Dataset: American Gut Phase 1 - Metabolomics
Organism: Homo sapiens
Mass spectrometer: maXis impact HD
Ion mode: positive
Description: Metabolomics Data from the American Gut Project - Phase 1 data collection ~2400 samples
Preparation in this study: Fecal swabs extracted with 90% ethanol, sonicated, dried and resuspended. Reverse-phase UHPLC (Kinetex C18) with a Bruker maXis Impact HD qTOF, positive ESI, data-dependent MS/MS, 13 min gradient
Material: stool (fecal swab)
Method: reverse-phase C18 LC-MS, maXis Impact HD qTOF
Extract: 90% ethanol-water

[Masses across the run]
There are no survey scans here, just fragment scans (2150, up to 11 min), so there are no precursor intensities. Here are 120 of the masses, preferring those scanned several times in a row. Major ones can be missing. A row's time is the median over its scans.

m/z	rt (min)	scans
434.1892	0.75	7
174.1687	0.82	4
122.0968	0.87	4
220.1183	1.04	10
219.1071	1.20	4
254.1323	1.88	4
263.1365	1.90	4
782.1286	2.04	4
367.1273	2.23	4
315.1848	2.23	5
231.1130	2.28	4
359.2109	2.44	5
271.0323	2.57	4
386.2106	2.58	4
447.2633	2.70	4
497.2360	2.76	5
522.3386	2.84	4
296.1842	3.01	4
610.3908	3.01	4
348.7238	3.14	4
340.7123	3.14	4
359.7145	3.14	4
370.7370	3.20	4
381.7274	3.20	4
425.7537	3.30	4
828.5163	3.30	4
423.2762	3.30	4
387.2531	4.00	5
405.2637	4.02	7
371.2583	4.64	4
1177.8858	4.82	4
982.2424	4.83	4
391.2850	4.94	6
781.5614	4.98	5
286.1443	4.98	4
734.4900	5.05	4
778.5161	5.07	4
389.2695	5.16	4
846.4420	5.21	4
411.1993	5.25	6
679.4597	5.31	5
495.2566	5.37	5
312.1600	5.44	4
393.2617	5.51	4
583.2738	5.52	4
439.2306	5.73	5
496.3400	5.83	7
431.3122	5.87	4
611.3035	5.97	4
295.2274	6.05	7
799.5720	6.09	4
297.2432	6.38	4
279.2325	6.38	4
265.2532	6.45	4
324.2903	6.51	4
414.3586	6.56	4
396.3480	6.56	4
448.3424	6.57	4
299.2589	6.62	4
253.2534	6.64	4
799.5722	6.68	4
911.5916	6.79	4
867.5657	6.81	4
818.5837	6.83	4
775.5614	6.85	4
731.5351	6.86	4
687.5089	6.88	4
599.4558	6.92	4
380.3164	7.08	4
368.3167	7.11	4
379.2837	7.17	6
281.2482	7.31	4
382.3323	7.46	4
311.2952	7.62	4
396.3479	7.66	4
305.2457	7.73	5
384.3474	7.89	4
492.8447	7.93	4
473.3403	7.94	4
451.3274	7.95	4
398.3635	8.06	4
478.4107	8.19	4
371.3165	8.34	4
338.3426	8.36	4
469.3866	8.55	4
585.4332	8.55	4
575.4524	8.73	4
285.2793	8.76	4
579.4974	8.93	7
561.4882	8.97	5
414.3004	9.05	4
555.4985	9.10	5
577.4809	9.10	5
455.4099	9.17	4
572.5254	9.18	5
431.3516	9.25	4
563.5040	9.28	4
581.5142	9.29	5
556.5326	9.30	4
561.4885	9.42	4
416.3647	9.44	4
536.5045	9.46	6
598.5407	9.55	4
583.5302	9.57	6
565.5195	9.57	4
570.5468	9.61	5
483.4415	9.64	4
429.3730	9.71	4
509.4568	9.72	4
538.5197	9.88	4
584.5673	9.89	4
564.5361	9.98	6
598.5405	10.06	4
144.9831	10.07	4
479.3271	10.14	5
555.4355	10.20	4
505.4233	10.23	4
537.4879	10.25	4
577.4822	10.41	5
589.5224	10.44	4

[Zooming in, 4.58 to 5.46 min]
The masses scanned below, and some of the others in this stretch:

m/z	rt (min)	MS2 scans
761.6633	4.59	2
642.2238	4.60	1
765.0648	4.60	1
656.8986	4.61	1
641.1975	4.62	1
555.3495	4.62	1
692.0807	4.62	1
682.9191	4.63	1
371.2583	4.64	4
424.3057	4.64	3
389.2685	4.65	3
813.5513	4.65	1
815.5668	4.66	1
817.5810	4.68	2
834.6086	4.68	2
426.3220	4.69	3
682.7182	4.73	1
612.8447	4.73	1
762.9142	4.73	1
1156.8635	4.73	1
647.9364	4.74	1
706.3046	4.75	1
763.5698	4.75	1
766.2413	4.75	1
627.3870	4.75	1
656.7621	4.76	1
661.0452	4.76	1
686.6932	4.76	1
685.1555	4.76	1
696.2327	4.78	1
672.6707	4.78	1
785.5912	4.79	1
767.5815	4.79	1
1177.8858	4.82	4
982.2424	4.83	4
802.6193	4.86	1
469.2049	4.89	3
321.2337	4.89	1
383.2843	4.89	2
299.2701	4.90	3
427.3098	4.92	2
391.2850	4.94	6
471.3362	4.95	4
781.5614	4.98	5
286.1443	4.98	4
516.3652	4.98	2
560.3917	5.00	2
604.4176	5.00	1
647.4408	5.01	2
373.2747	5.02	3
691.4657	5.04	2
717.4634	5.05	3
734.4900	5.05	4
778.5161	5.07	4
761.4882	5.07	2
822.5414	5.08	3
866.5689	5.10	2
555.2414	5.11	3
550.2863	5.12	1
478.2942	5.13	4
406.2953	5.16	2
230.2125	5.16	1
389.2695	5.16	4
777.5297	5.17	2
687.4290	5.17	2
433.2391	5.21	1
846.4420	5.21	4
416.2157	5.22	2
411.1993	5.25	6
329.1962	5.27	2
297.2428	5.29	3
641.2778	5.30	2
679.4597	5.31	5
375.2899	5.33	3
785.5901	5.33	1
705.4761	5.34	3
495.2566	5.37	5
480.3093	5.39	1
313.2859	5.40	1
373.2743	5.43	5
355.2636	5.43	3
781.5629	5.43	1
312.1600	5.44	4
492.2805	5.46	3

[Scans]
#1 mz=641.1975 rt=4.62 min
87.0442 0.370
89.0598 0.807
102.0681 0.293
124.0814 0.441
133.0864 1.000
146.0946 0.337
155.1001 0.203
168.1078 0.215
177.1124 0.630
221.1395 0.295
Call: Small ions: 89.0598 C4H9O2+, 87.0442 C4H7O2+.

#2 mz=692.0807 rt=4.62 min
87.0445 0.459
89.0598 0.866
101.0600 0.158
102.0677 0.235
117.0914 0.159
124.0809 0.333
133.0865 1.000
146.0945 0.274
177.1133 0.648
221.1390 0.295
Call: Small ions: 117.0914 C6H13O2+, 101.0600 C5H9O2+, 89.0598 C4H9O2+, 87.0445 C4H7O2+.

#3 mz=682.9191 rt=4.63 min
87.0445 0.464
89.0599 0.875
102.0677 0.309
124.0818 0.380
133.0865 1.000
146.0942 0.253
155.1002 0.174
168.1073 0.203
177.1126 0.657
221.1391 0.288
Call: Small ions: 89.0599 C4H9O2+, 87.0445 C4H7O2+.

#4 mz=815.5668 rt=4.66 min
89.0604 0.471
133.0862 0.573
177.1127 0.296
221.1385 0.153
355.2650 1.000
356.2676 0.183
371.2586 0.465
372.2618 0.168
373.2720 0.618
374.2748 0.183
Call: Small ions: 89.0604 C4H9O2+.

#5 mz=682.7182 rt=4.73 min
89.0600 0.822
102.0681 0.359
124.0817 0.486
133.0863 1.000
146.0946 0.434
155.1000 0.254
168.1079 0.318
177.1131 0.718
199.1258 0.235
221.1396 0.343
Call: Small ions: 89.0600 C4H9O2+.

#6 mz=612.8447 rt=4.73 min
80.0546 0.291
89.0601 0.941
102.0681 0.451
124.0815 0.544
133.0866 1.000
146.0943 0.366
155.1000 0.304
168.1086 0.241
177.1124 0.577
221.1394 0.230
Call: Small ions: 89.0601 C4H9O2+.

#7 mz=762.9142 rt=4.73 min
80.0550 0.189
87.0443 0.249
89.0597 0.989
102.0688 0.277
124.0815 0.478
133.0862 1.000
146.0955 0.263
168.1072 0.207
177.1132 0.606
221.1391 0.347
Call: Small ions: 89.0597 C4H9O2+, 87.0443 C4H7O2+.

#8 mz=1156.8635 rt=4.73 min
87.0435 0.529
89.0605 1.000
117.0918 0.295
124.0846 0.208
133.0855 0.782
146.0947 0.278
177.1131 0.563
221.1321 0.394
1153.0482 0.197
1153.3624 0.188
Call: Small ions: 117.0918 C6H13O2+, 89.0605 C4H9O2+.

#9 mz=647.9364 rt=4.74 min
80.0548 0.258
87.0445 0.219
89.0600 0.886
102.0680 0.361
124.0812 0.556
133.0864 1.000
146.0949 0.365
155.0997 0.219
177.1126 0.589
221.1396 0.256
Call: Small ions: 89.0600 C4H9O2+, 87.0445 C4H7O2+.

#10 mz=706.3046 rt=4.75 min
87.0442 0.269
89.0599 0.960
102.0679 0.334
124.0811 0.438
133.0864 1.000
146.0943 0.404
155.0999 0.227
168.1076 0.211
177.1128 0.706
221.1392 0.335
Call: Small ions: 89.0599 C4H9O2+, 87.0442 C4H7O2+.

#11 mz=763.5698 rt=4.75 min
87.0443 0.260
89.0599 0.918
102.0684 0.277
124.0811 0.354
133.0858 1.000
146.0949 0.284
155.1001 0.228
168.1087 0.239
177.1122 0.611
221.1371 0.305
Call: Small ions: 89.0599 C4H9O2+, 87.0443 C4H7O2+.

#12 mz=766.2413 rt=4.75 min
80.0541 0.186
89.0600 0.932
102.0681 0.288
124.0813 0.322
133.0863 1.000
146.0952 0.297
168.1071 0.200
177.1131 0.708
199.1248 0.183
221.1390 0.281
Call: Small ions: 89.0600 C4H9O2+.

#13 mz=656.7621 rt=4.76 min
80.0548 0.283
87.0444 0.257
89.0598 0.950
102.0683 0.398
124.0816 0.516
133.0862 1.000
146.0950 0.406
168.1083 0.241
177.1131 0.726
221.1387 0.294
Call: Small ions: 89.0598 C4H9O2+, 87.0444 C4H7O2+.

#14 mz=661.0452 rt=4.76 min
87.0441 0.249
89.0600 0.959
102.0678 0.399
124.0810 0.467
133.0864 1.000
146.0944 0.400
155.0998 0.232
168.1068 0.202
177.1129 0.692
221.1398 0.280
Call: Small ions: 89.0600 C4H9O2+, 87.0441 C4H7O2+.

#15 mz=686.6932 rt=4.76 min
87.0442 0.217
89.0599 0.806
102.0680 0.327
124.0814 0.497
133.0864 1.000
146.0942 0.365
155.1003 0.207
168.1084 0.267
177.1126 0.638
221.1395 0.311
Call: Small ions: 89.0599 C4H9O2+, 87.0442 C4H7O2+.

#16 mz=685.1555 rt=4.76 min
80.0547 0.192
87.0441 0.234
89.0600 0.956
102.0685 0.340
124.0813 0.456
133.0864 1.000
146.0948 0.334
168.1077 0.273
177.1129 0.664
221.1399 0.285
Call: Small ions: 89.0600 C4H9O2+, 87.0441 C4H7O2+.

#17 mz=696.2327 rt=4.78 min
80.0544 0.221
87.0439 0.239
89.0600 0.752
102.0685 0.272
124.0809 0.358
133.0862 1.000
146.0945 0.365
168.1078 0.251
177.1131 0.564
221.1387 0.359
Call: Small ions: 89.0600 C4H9O2+, 87.0439 C4H7O2+.

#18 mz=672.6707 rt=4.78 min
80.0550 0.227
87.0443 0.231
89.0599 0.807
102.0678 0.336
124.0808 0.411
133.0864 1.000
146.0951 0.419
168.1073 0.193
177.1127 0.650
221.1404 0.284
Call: Small ions: 89.0599 C4H9O2+, 87.0443 C4H7O2+.

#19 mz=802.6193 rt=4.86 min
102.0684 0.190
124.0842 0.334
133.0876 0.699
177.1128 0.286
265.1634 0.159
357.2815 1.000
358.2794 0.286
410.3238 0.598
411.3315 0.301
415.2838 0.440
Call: Best ion formula, uncertain: C48H84NO8+. This ion alone may not settle the call.

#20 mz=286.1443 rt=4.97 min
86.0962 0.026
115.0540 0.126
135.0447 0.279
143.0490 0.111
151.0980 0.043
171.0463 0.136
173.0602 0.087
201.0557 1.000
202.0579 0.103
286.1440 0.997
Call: [M+H]+, C17H19NO3, O=C(C=CC=Cc1ccc2c(c1)OCO2)N1CCCCC1, Piperine [level 2]. Belongs to Alkaloids and derivatives.
Peak formulas, by exact mass: 86.0962 C5H12N+ from *N1CCCCC1 | 115.0540 C9H7+ | 135.0447 C8H7O2+ | 143.0490 C10H7O+ | 173.0602 C11H9O2+ from *C=CC=Cc1ccc2c(c1)OCO2 | 201.0557 C12H9O3+ from *C(=O)C=CC=Cc1ccc2c(c1)OCO2 | 286.1440 C17H20NO3+ precursor

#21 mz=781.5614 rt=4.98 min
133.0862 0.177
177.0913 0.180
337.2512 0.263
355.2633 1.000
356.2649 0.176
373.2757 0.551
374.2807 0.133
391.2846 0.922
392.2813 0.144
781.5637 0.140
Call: The ion is C48H77O8+. Class: Steroids and steroid derivatives.
Peak formulas, by exact mass: 177.0913 C11H13O2+ | 355.2633 C24H35O2+ | 373.2757 C24H37O3+ | 391.2846 C24H39O4+ | 781.5637 C48H77O8+ precursor

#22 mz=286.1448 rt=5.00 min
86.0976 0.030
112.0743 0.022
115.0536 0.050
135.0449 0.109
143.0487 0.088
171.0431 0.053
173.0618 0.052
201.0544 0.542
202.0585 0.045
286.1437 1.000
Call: [M+H]+ of Piperine (C17H19NO3); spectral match. O=C(C=CC=Cc1ccc2c(c1)OCO2)N1CCCCC1. Compound class: Alkaloids and derivatives.
Peak formulas, by exact mass: 86.0976 C5H12N+ from *N1CCCCC1 | 115.0536 C9H7+ | 135.0449 C8H7O2+ | 143.0487 C10H7O+ | 201.0544 C12H9O3+ from *C(=O)C=CC=Cc1ccc2c(c1)OCO2 | 286.1437 C17H20NO3+ precursor

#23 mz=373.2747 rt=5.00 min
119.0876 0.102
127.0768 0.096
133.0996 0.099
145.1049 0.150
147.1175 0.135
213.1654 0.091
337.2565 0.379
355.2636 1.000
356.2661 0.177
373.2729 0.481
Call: The ion is C24H37O3+. Class: Steroids and steroid derivatives. May be an in-source fragment.
Peak formulas, by exact mass: 147.1175 C11H15+ | 355.2636 C24H35O2+ (H2O lost) | 373.2729 C24H37O3+ precursor

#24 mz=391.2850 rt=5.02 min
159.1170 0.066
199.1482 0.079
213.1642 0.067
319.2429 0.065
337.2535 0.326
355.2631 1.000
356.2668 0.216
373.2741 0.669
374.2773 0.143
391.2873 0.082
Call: The ion is C24H39O4+. Class: Steroids and steroid derivatives. May be an in-source fragment.
Peak formulas, by exact mass: 159.1170 C12H15+ | 199.1482 C15H19+ | 213.1642 C16H21+ | 319.2429 C24H31+ | 337.2535 C24H33O+ (3 H2O lost) | 355.2631 C24H35O2+ (2 H2O lost) | 373.2741 C24H37O3+ (H2O lost) | 391.2873 C24H39O4+ precursor

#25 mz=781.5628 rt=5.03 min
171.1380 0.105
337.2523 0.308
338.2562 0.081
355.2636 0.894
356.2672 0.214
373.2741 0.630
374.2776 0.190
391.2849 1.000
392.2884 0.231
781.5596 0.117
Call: The ion is C48H77O8+. Class: Steroids and steroid derivatives.
Peak formulas, by exact mass: 171.1380 C10H19O2+ | 337.2523 C24H33O+ | 355.2636 C24H35O2+ | 373.2741 C24H37O3+ | 391.2849 C24H39O4+ | 781.5596 C48H77O8+ precursor

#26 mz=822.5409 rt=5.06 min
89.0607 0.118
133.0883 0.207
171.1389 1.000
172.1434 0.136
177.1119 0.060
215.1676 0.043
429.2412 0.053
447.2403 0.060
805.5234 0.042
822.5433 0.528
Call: The ion is C38H80NO17+. Class: Fatty Acyls.
Peak formulas, by exact mass: 89.0607 C4H9O2+ | 171.1389 C10H19O2+ | 447.2403 C25H35O7+ | 822.5433 C38H80NO17+ precursor

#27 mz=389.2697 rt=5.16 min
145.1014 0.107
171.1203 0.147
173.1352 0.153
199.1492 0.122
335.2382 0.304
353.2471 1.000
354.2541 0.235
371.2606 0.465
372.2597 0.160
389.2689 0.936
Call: The ion is C24H37O4+. Class: Steroids and steroid derivatives.
Chance of each structure: 3,12-Diketocholanic acid, CC(CCC(=O)O)C1CCC2C3CCC4CC(=O)CCC4(C)C3CC(=O)C12C as [M+H]+ (0.10) | CC(CCC(=O)O)C1CCC2C3C(O)C(O)C4CC(O)CCC4(C)C3CC(O)C12C as [M+H-2H2O]+ (0.06) | 3beta,7alpha,12alpha-Trihydroxychol-5-en-24-oic Acid, CC(CCC(=O)O)C1CCC2C3C(O)C=C4CC(O)CCC4(C)C3CC(O)C12C as [M+H-H2O]+ (0.04) | something else (0.80)
Peak formulas, by exact mass: 145.1014 C11H13+ | 199.1492 C15H19+ | 335.2382 C24H31O+ (3 H2O lost) | 353.2471 C24H33O2+ (2 H2O lost) | 371.2606 C24H35O3+ (H2O lost) | 389.2689 C24H37O4+ precursor

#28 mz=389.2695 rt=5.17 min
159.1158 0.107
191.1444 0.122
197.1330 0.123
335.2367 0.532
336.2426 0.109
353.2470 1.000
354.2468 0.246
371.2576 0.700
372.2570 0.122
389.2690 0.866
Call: The ion is C24H37O4+. Class: Steroids and steroid derivatives.
Chance of each structure: 7-Ketodeoxycholic acid, CC(CCC(=O)O)C1CCC2C3C(=O)CC4CC(O)CCC4(C)C3CC(O)C12C as [M+H-H2O]+ (0.11) | 3,12-Diketocholanic acid, CC(CCC(=O)O)C1CCC2C3CCC4CC(=O)CCC4(C)C3CC(=O)C12C as [M+H]+ (0.08) | 7alpha-hydroxy-3-oxochol-4-en-24-oate, CC(CCC(=O)O)C1CCC2C3C(O)CC4=CC(=O)CCC4(C)C3CCC12C as [M+H]+ (0.05) | something else (0.76)
Peak formulas, by exact mass: 191.1444 C13H19O+ | 197.1330 C15H17+ | 335.2367 C24H31O+ (3 H2O lost) | 353.2470 C24H33O2+ (2 H2O lost) | 371.2576 C24H35O3+ (H2O lost) | 389.2690 C24H37O4+ precursor

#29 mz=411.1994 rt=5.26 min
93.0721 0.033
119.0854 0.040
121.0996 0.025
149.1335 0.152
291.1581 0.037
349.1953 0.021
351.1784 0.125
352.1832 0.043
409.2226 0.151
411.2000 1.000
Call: Likely formula C19H32O8 ([M+Na]+, ion C19H32NaO8+). Class: Carboxylic acids and derivatives.
Peak formulas, by exact mass: 119.0854 C9H11+ | 149.1335 C11H17+ | 291.1581 C15H24NaO4+ | 351.1784 C17H28NaO6+ (C2H4O2 lost) | 411.2000 C19H32NaO8+ precursor

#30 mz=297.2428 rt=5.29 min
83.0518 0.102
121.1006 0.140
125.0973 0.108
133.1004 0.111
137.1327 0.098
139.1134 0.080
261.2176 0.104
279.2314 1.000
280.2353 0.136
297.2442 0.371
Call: The ion is C18H33O3+.
Peak formulas, by exact mass: 121.1006 C9H13+ | 125.0973 C8H13O+ | 137.1327 C10H17+ | 279.2314 C18H31O2+ (H2O lost) | 297.2442 C18H33O3+ precursor

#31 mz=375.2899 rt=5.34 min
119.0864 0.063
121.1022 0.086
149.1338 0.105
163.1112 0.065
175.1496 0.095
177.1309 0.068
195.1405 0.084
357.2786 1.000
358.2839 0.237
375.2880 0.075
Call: The ion is C24H39O3+. Class: Steroids and steroid derivatives.
Peak formulas, by exact mass: 119.0864 C9H11+ | 121.1022 C9H13+ | 149.1338 C11H17+ | 163.1112 C11H15O+ | 175.1496 C13H19+ | 357.2786 C24H37O2+ (H2O lost) | 375.2880 C24H39O3+ precursor

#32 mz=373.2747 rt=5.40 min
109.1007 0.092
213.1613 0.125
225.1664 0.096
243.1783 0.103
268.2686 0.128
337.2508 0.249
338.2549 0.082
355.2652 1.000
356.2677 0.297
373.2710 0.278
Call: The ion is C24H37O3+. Class: Steroids and steroid derivatives.
Peak formulas, by exact mass: 109.1007 C8H13+ | 355.2652 C24H35O2+ (H2O lost) | 373.2710 C24H37O3+ precursor

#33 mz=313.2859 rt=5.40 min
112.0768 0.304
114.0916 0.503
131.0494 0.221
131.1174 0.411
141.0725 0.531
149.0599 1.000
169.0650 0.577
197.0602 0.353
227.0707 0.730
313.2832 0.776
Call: Small ions: 114.0916 C6H12NO+.

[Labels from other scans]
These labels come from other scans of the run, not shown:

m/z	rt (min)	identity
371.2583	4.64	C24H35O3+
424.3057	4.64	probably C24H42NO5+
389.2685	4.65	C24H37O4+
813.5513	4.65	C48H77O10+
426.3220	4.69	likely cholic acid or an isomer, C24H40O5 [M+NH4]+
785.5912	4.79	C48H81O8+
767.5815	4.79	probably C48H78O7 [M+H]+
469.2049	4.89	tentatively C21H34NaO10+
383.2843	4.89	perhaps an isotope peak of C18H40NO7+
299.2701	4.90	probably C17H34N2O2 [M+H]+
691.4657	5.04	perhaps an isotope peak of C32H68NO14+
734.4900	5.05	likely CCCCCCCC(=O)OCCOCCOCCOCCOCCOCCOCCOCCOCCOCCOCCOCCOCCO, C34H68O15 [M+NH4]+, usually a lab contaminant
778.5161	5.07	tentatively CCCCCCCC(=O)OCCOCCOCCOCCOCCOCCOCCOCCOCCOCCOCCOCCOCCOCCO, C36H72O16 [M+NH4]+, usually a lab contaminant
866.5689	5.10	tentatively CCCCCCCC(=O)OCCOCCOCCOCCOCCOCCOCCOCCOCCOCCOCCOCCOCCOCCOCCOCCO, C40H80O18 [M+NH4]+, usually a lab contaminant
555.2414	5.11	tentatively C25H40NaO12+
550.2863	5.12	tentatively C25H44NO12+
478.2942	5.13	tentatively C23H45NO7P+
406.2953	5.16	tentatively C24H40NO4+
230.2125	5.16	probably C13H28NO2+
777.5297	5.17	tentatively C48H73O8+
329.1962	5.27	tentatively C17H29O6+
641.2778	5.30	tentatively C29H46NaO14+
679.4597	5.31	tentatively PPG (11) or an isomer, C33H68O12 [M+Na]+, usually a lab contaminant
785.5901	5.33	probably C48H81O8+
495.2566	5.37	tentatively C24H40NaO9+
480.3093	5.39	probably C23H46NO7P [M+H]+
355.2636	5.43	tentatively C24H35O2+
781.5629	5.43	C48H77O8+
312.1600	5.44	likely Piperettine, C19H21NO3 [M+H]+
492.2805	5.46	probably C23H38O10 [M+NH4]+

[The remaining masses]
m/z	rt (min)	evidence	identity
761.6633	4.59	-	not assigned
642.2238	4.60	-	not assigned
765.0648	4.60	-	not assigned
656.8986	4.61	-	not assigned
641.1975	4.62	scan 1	not assigned
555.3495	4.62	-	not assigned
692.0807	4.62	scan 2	not assigned
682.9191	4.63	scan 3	not assigned
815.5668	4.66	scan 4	not assigned
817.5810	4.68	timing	probably [2M+H]+ of the molecule that gives 426.3220 (likely cholic acid or an isomer)
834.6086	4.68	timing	probably [2M+NH4]+ of the molecule that gives 426.3220 (likely cholic acid or an isomer)
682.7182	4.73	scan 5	not assigned
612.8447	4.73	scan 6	not assigned
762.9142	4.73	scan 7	not assigned
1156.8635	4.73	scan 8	not assigned
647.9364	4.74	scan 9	not assigned
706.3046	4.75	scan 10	not assigned
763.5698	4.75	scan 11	not assigned
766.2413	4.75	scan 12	not assigned
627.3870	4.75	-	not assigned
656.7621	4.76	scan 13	not assigned
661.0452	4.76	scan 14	not assigned
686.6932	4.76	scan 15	not assigned
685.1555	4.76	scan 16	not assigned
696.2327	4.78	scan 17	not assigned
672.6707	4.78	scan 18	not assigned
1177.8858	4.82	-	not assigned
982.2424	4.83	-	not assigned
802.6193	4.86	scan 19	tentatively C48H84NO8+
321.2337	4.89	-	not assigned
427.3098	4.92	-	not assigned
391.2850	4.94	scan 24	C24H39O4+
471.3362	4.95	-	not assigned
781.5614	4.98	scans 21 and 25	C48H77O8+
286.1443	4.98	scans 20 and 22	putatively Piperine, C17H19NO3 [M+H]+
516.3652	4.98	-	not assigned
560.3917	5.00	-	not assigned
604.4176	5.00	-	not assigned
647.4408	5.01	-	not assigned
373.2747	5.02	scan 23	C24H37O3+
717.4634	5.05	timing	probably [M+H]+ of the molecule that gives 734.4900 (C34H68O15), usually a lab contaminant
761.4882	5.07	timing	probably [M+H]+ of the molecule that gives 778.5161 (C36H72O16), usually a lab contaminant
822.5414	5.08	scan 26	C38H80NO17+
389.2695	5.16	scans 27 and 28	C24H37O4+
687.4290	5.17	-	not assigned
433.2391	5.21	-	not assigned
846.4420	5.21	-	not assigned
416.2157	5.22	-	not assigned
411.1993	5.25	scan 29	probably C19H32O8 [M+Na]+
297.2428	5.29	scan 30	C18H33O3+
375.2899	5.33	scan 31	C24H39O3+
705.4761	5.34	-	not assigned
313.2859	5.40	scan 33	not assigned
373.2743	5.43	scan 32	C24H37O3+

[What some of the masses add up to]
- At 4.69 min, 3 masses probably come from one molecule, likely cholic acid or an isomer (C24H40O5): 426.3220 [M+NH4]+, 817.5810 [2M+H]+ and 834.6086 [2M+NH4]+.
- At 5.05 min, 2 masses probably come from one molecule, likely CCCCCCCC(=O)OCCOCCOCCOCCOCCOCCOCCOCCOCCOCCOCCOCCOCCO (C34H68O15), usually a lab contaminant: 734.4900 [M+NH4]+ and 717.4634 [M+H]+.
- At 5.07 min, 2 masses probably come from one molecule, tentatively CCCCCCCC(=O)OCCOCCOCCOCCOCCOCCOCCOCCOCCOCCOCCOCCOCCOCCO (C36H72O16), usually a lab contaminant: 778.5161 [M+NH4]+ and 761.4882 [M+H]+.